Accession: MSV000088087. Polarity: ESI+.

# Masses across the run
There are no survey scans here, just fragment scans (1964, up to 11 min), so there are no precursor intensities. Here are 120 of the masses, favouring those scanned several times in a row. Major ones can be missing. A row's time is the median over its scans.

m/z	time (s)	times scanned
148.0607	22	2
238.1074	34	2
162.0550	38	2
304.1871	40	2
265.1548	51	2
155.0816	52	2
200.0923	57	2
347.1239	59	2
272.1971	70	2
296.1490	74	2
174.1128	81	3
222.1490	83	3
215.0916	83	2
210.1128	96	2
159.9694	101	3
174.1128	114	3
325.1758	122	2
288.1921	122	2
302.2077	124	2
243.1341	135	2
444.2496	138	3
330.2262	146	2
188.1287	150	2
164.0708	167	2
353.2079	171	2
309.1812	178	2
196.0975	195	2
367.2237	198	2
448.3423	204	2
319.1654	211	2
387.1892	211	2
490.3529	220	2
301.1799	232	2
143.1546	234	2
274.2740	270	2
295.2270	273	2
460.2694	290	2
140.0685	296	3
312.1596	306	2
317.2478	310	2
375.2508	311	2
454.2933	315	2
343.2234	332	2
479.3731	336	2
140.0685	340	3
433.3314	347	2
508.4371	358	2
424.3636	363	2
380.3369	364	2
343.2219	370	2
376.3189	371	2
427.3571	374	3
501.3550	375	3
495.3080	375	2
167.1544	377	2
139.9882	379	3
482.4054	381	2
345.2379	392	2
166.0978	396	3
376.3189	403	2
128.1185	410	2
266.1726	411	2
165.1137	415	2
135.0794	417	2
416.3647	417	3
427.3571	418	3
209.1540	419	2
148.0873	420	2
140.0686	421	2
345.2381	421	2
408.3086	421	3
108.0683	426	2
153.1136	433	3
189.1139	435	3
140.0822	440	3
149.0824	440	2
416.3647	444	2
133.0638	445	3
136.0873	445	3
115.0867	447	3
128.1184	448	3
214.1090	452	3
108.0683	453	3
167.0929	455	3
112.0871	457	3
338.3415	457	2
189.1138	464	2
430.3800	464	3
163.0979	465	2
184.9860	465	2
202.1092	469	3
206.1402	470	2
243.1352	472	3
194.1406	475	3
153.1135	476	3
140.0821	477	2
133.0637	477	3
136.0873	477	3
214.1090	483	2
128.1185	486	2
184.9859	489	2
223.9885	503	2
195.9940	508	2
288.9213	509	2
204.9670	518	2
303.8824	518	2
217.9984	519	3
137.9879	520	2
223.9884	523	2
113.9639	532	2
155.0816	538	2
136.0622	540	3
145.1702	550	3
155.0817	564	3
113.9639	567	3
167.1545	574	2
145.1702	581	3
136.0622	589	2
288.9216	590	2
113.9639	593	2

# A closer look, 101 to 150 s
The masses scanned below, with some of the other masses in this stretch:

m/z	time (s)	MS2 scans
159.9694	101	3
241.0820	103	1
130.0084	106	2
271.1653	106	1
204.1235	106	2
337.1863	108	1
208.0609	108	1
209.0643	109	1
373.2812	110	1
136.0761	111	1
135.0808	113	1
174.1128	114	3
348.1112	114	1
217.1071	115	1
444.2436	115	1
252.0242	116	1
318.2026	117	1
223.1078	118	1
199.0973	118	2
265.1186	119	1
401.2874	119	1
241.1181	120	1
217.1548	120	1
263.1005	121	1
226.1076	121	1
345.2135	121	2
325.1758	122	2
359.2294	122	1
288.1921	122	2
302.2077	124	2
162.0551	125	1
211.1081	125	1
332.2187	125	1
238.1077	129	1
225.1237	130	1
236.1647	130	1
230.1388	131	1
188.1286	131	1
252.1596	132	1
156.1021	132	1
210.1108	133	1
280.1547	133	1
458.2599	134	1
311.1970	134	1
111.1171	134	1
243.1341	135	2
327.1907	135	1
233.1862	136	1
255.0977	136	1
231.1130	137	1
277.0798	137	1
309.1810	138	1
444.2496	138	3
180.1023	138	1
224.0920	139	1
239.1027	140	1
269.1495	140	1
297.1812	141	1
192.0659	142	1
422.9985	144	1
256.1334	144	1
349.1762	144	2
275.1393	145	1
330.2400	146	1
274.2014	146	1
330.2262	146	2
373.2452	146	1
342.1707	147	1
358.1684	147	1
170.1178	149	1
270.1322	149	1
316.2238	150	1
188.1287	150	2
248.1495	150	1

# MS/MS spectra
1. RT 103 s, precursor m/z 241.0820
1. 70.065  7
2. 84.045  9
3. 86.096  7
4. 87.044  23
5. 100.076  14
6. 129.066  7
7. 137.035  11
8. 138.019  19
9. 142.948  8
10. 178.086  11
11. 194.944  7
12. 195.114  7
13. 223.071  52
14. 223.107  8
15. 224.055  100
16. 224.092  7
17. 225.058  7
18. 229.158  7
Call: Likely formula C10H12N2O5 ([M+H]+, ion C10H13N2O5+). Confidence 0.84.

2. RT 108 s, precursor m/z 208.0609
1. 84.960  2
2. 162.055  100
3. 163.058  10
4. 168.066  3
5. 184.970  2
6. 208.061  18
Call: Likely formula C10H9NO4 ([M+H]+, ion C10H10NO4+). Confidence 0.91.

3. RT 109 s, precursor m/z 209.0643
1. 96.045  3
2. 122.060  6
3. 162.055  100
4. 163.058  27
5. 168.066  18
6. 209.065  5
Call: Likely formula C10H9NO4 ([M+H]+, ion C10H10NO4+). The selected precursor is its M+1 isotope peak. Confidence 0.83.

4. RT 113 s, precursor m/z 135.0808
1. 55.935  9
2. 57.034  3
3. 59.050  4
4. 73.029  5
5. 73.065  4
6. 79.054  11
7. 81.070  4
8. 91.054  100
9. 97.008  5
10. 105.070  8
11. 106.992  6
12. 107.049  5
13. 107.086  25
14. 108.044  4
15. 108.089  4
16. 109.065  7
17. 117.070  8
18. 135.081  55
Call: Composition C9H11O+; not identified further. Confidence 1.00.

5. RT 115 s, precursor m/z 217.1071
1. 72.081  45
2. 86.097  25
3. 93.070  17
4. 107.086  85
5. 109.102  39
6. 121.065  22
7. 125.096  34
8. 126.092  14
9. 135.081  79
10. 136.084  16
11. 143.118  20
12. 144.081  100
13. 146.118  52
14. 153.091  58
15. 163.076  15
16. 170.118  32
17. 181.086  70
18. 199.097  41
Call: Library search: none. No confident formula. Precursor loses H2O to 199.097, 2 H2O to 181.086, 3 H2O to 163.076, CH2O2 + H2O to 153.091. Small ions: 153.091 C9H13O2+, 144.081 C10H10N+, 109.102 C8H13+, 107.086 C8H11+, 72.081 C4H10N+.

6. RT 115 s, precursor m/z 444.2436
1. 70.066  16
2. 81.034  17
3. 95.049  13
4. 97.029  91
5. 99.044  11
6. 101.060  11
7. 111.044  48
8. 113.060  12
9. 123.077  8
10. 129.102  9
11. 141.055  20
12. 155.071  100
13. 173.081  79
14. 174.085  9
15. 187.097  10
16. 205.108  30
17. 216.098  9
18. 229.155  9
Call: Peaks explained: 155.071 C8H11O3+, 97.029 C5H5O2+. Likely formula C18H34O11 ([M+NH4]+, ion C18H38NO11+). Confidence 0.93. Class: Organooxygen compounds.
Ranked candidates for C18H34O11 [M+NH4]+:
- COCC1OC(OC2C(COC)OC(O)C(OC)C2OC)C(OC)C(OC)C1O (27%)
- COCC1OC(OC2C(CO)OC(O)C(OC)C2OC)C(OC)C(OC)C1OC (6%)
- other (67%)

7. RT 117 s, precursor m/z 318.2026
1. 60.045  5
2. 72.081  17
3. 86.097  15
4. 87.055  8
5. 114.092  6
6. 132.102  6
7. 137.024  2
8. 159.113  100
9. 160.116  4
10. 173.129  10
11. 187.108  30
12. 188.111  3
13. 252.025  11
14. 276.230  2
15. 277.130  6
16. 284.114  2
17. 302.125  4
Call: Likely formula C14H27N3O5 ([M+H]+, ion C14H28N3O5+). Confidence 0.98. Class: Carboxylic acids and derivatives.
Ranked candidates for C14H27N3O5 [M+H]+:
- Ser-Val-Leu, CC(C)CC(NC(=O)C(NC(=O)C(N)CO)C(C)C)C(=O)O (15%)
- Ser-Val-Ile, CCC(C)C(NC(=O)C(NC(=O)C(N)CO)C(C)C)C(=O)O (12%)
- other (73%)

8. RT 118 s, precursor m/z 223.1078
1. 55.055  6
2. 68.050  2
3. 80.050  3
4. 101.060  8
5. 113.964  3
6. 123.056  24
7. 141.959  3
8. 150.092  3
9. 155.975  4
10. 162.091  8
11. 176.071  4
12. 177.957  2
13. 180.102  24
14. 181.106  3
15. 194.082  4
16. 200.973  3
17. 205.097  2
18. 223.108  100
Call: Composition C11H15N2O3+; not identified further. Confidence 0.95.

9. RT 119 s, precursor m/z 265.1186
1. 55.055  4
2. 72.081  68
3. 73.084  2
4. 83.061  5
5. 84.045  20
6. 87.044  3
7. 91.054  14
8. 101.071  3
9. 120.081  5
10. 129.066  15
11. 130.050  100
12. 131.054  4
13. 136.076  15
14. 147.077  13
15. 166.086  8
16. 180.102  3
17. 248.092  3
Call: Tentative: Phenylacetylglutamine (C13H16N2O4, [M+H]+), c1ccccc1CC(=O)NC(CCC(N)=O)C(=O)O, or a close isomer. (Carboxylic acids and derivatives)

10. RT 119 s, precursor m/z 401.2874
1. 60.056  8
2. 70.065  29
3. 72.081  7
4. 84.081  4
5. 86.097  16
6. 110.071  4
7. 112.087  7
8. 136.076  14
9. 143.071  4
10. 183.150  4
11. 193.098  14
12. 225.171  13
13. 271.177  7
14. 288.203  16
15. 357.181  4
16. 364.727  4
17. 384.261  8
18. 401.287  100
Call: Likely formula C18H36N6O4 ([M+H]+, ion C18H37N6O4+). Confidence 0.94. Class: Polypeptides.

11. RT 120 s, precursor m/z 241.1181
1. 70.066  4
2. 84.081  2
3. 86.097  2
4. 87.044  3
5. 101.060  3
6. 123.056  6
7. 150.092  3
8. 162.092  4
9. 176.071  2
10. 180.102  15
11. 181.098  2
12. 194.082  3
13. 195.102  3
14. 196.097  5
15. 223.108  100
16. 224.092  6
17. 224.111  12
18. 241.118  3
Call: Composition C11H17N2O4+; not identified further. Confidence 0.99.

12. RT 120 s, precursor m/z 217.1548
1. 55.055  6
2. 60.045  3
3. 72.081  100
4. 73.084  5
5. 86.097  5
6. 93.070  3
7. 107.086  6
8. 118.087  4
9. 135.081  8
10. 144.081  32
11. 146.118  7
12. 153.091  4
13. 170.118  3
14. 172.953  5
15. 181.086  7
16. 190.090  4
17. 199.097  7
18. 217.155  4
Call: Assigned product ions: 146.118 C7H16NO2+, 135.081 C9H11O+, 107.086 C8H11+, 86.097 C5H12N+, 72.081 C4H10N+, 55.055 C4H7+. Likely formula C10H20N2O3 ([M+H]+, ion C10H21N2O3+). Confidence 0.93. Class: Carboxylic acids and derivatives.

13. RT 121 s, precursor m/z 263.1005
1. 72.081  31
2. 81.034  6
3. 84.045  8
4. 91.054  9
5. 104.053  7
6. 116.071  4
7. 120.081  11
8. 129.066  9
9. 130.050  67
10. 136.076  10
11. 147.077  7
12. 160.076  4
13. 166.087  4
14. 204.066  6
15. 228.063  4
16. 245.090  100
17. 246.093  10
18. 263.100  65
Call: Composition C11H16N2NaO4+; not identified further. This ion alone may not settle the call. Confidence 0.94.

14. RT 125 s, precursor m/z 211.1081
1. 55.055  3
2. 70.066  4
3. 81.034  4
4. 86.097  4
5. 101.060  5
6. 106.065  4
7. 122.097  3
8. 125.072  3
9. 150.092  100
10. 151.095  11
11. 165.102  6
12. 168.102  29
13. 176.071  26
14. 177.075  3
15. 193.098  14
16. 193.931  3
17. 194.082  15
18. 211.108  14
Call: Fragments: 176.071 C10H10NO2+, 168.102 C9H14NO2+, 150.092 C9H12NO+. Composition C10H15N2O3+; not identified further. Confidence 1.00.

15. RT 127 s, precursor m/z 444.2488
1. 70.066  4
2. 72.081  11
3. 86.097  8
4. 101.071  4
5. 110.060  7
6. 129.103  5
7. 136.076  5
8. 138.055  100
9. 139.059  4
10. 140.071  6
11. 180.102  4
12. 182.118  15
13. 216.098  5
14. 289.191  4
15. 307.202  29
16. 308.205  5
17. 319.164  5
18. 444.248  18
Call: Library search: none. Formula candidates: C24H34N3O5+ 0.11. Small ions: 140.071 C7H10NO2+, 138.055 C7H8NO2+, 110.060 C6H8NO+, 86.097 C5H12N+, 72.081 C4H10N+.

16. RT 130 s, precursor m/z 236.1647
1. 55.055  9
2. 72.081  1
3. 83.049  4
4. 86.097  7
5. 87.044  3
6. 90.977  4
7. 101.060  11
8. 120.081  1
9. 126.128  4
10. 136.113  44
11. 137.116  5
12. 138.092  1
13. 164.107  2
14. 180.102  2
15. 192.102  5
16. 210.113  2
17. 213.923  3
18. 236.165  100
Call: Composition C14H22NO2+; not identified further. Confidence 1.00.

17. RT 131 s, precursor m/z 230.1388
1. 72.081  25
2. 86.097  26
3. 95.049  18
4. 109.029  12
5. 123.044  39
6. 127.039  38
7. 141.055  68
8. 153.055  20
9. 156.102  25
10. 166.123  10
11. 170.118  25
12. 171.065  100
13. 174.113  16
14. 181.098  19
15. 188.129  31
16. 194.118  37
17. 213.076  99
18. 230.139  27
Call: Best ion formula, uncertain: C11H20NO4+. Confidence 0.78.

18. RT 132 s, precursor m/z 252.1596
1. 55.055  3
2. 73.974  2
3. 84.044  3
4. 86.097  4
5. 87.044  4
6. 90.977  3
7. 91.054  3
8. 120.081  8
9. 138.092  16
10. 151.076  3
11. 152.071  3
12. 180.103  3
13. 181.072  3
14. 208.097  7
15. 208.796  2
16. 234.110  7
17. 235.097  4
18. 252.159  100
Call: Best ion formula, uncertain: C14H22NO3+. Confidence 0.73.

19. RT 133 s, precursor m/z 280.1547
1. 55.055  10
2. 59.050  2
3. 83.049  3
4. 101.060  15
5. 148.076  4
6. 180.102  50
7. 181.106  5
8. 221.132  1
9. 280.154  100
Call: Assigned product ions: 180.102 C10H14NO2+, 148.076 C9H10NO+, 101.060 C5H9O2+, 83.049 C5H7O+, 55.055 C4H7+. Best ion formula, uncertain: C15H22NO4+. Confidence 0.74.

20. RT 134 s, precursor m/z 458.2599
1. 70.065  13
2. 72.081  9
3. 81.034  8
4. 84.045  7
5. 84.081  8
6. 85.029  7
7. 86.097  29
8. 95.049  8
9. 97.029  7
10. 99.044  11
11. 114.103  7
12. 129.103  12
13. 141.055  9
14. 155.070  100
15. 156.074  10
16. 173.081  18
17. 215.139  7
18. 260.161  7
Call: Composition C19H40NO11+; not identified further. Confidence 0.97. Class: Organooxygen compounds.

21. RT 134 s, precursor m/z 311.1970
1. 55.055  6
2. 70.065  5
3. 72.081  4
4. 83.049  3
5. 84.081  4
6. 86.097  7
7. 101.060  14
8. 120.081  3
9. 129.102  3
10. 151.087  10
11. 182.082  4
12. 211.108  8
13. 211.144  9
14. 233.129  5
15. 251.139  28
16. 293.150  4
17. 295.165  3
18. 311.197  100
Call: Best ion formula, uncertain: C16H27N2O4+. This ion alone may not settle the call. Confidence 0.76.

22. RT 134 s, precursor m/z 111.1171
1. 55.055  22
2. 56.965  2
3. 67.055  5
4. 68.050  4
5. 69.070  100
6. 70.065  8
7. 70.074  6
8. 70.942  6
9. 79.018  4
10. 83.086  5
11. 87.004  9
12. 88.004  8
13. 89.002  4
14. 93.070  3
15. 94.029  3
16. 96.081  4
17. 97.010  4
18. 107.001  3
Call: Assigned product ions: 83.086 C6H11+, 69.070 C5H9+, 67.055 C5H7+, 55.055 C4H7+. Composition C8H15+; not identified further. Confidence 0.99.

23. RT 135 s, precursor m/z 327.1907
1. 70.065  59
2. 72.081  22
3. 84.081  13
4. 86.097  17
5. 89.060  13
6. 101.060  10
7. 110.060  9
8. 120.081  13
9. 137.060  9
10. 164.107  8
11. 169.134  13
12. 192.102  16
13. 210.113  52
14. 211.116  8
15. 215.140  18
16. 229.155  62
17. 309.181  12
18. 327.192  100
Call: Likely formula C16H26N2O5 ([M+H]+, ion C16H27N2O5+). Confidence 0.95. Class: Carboxylic acids and derivatives.

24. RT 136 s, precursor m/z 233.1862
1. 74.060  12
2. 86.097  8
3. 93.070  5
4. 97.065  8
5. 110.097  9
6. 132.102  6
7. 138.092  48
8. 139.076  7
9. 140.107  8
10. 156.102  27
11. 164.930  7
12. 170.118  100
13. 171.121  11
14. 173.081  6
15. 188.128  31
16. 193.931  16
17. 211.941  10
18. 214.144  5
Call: Fragment formulas: 188.128 C9H18NO3+, 170.118 C9H16NO2+, 156.102 C8H14NO2+, 138.092 C8H12NO+. Likely formula C11H21NO3 ([M+NH4]+, ion C11H25N2O3+). Confidence 0.78.

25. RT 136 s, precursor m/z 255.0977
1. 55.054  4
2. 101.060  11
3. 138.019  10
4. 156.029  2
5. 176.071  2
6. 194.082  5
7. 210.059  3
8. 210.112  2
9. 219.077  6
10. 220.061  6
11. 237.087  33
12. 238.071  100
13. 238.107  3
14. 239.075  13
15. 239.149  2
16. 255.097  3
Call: Composition C11H15N2O5+; not identified further. Confidence 1.00.

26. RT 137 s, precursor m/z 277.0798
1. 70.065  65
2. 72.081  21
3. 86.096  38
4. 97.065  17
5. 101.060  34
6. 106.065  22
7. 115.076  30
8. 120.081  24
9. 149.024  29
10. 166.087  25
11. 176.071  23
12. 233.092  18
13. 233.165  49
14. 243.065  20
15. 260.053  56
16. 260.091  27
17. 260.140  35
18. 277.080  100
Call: Composition C11H14N2NaO5+; not identified further. This ion alone may not settle the call. Confidence 0.98.

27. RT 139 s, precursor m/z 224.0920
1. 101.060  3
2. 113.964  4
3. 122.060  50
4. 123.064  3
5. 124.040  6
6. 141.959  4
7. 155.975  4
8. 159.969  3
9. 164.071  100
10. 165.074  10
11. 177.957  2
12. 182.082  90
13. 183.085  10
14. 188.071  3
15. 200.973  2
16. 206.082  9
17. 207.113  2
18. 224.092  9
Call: Composition C11H14NO4+; not identified further. Confidence 1.00. Class: Phenylpropanoic acids.

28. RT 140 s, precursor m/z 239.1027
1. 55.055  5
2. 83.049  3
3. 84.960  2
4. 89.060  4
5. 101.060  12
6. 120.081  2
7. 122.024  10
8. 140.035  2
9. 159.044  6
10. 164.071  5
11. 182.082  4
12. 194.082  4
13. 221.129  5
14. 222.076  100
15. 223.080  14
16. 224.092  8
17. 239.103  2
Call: Composition C11H15N2O4+; not identified further. Confidence 0.97.

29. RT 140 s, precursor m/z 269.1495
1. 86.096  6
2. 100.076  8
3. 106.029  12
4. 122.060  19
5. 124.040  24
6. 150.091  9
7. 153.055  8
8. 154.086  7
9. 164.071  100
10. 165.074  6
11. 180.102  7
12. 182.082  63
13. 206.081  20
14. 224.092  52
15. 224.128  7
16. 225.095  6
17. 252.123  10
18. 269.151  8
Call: Fragments: 224.092 C11H14NO4+, 182.082 C9H12NO3+, 164.071 C9H10NO2+, 124.040 C6H6NO2+. Composition C13H21N2O4+; not identified further. Confidence 0.96.

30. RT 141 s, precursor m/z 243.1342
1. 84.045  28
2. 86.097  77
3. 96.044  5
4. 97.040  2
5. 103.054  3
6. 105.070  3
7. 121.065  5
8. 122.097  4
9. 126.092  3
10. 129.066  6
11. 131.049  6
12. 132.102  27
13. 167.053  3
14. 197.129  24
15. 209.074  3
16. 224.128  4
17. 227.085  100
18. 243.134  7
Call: Peaks explained: 197.129 C10H17N2O2+, 132.102 C6H14NO2+, 131.049 C9H7O+, 129.066 C5H9N2O2+, 86.097 C5H12N+, 84.045 C4H6NO+. Best ion formula, uncertain: C11H19N2O4+. Confidence 0.83.
Ranked candidates for C11H18N2O4 [M+H]+:
- CC(C)CC1NC(=O)C(CCC(=O)O)NC1=O (6%)
- Pyroglutamylleucine, CC(C)CC(NC(=O)C1CCC(=O)N1)C(=O)O (4%)
- other (90%)

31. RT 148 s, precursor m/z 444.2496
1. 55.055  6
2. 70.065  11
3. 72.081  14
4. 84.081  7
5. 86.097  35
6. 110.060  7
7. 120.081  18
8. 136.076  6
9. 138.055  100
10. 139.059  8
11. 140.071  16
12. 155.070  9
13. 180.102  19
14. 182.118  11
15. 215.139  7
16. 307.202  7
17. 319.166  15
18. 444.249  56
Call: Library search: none. Formula candidates: C24H34N3O5+ 0.81. The first would be C24H33N3O5 as [M+H]+. Small ions: 140.071 C7H10NO2+, 138.055 C7H8NO2+, 120.081 C8H10N+, 86.097 C5H12N+, 72.081 C4H10N+.

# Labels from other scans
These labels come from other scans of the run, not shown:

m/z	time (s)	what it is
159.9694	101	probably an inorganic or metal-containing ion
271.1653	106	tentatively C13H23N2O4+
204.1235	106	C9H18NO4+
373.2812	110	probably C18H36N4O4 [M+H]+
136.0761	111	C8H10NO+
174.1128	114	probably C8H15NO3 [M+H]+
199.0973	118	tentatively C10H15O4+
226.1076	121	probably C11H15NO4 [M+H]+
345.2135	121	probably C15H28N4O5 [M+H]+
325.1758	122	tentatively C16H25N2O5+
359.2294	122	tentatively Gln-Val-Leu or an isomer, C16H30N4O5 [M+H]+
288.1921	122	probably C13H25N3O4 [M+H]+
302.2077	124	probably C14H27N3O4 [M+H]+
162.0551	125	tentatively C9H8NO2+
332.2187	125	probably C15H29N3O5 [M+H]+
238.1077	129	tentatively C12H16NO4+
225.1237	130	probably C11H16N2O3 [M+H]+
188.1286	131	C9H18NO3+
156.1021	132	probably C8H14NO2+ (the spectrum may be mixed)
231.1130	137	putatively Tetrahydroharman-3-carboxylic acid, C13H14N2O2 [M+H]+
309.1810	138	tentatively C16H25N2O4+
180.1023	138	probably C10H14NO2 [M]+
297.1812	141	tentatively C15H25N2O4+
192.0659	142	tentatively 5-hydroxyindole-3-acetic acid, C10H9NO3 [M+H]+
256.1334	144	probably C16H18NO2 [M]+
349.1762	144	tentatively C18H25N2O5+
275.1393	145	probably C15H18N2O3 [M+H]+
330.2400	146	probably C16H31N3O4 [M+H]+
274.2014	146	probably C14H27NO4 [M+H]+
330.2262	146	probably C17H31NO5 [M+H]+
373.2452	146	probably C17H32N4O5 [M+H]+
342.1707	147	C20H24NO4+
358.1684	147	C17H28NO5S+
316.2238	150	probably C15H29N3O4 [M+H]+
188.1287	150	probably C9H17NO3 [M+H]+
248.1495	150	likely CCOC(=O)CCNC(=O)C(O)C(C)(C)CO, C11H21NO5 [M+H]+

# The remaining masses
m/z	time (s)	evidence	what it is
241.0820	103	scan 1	probably C10H12N2O5 [M+H]+
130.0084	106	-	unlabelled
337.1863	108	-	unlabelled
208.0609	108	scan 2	probably C10H9NO4 [M+H]+
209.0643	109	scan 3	perhaps an isotope peak of C10H10NO4+
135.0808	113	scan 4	C9H11O+
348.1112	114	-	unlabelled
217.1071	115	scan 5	unlabelled
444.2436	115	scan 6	probably C18H34O11 [M+NH4]+
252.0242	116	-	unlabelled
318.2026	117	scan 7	probably C14H27N3O5 [M+H]+
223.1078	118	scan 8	C11H15N2O3+
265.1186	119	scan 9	tentatively Phenylacetylglutamine or an isomer, C13H16N2O4 [M+H]+
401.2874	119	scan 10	probably C18H36N6O4 [M+H]+
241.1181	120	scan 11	C11H17N2O4+
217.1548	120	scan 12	probably C10H20N2O3 [M+H]+
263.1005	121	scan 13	probably C11H16N2NaO4+
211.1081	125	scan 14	C10H15N2O3+
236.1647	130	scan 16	C14H22NO2+
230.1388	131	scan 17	tentatively C11H20NO4+
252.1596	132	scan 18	tentatively C14H22NO3+
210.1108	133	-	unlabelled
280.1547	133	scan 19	tentatively C15H22NO4+
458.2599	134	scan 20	C19H40NO11+
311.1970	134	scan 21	tentatively C16H27N2O4+
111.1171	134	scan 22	C8H15+
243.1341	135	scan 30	tentatively C11H19N2O4+
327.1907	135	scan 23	probably C16H26N2O5 [M+H]+
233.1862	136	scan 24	probably C11H21NO3 [M+NH4]+
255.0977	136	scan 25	C11H15N2O5+
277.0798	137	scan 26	probably C11H14N2NaO5+
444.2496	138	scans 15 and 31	unlabelled
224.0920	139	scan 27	C11H14NO4+
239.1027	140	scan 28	C11H15N2O4+
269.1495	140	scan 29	C13H21N2O4+
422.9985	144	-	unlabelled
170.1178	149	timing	probably [M+H-H2O]+ of the molecule that gives 188.1287 (C9H17NO3)
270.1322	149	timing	probably [M+Na]+ of the molecule that gives 248.1495 (likely CCOC(=O)CCNC(=O)C(O)C(C)(C)CO)

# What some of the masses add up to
- At 150 s, 2 masses probably come from one molecule, C9H17NO3: 188.1287 [M+H]+ and 170.1178 [M+H-H2O]+.
- At 150 s, 2 masses probably come from one molecule, likely CCOC(=O)CCNC(=O)C(O)C(C)(C)CO (C11H21NO5): 248.1495 [M+H]+ and 270.1322 [M+Na]+.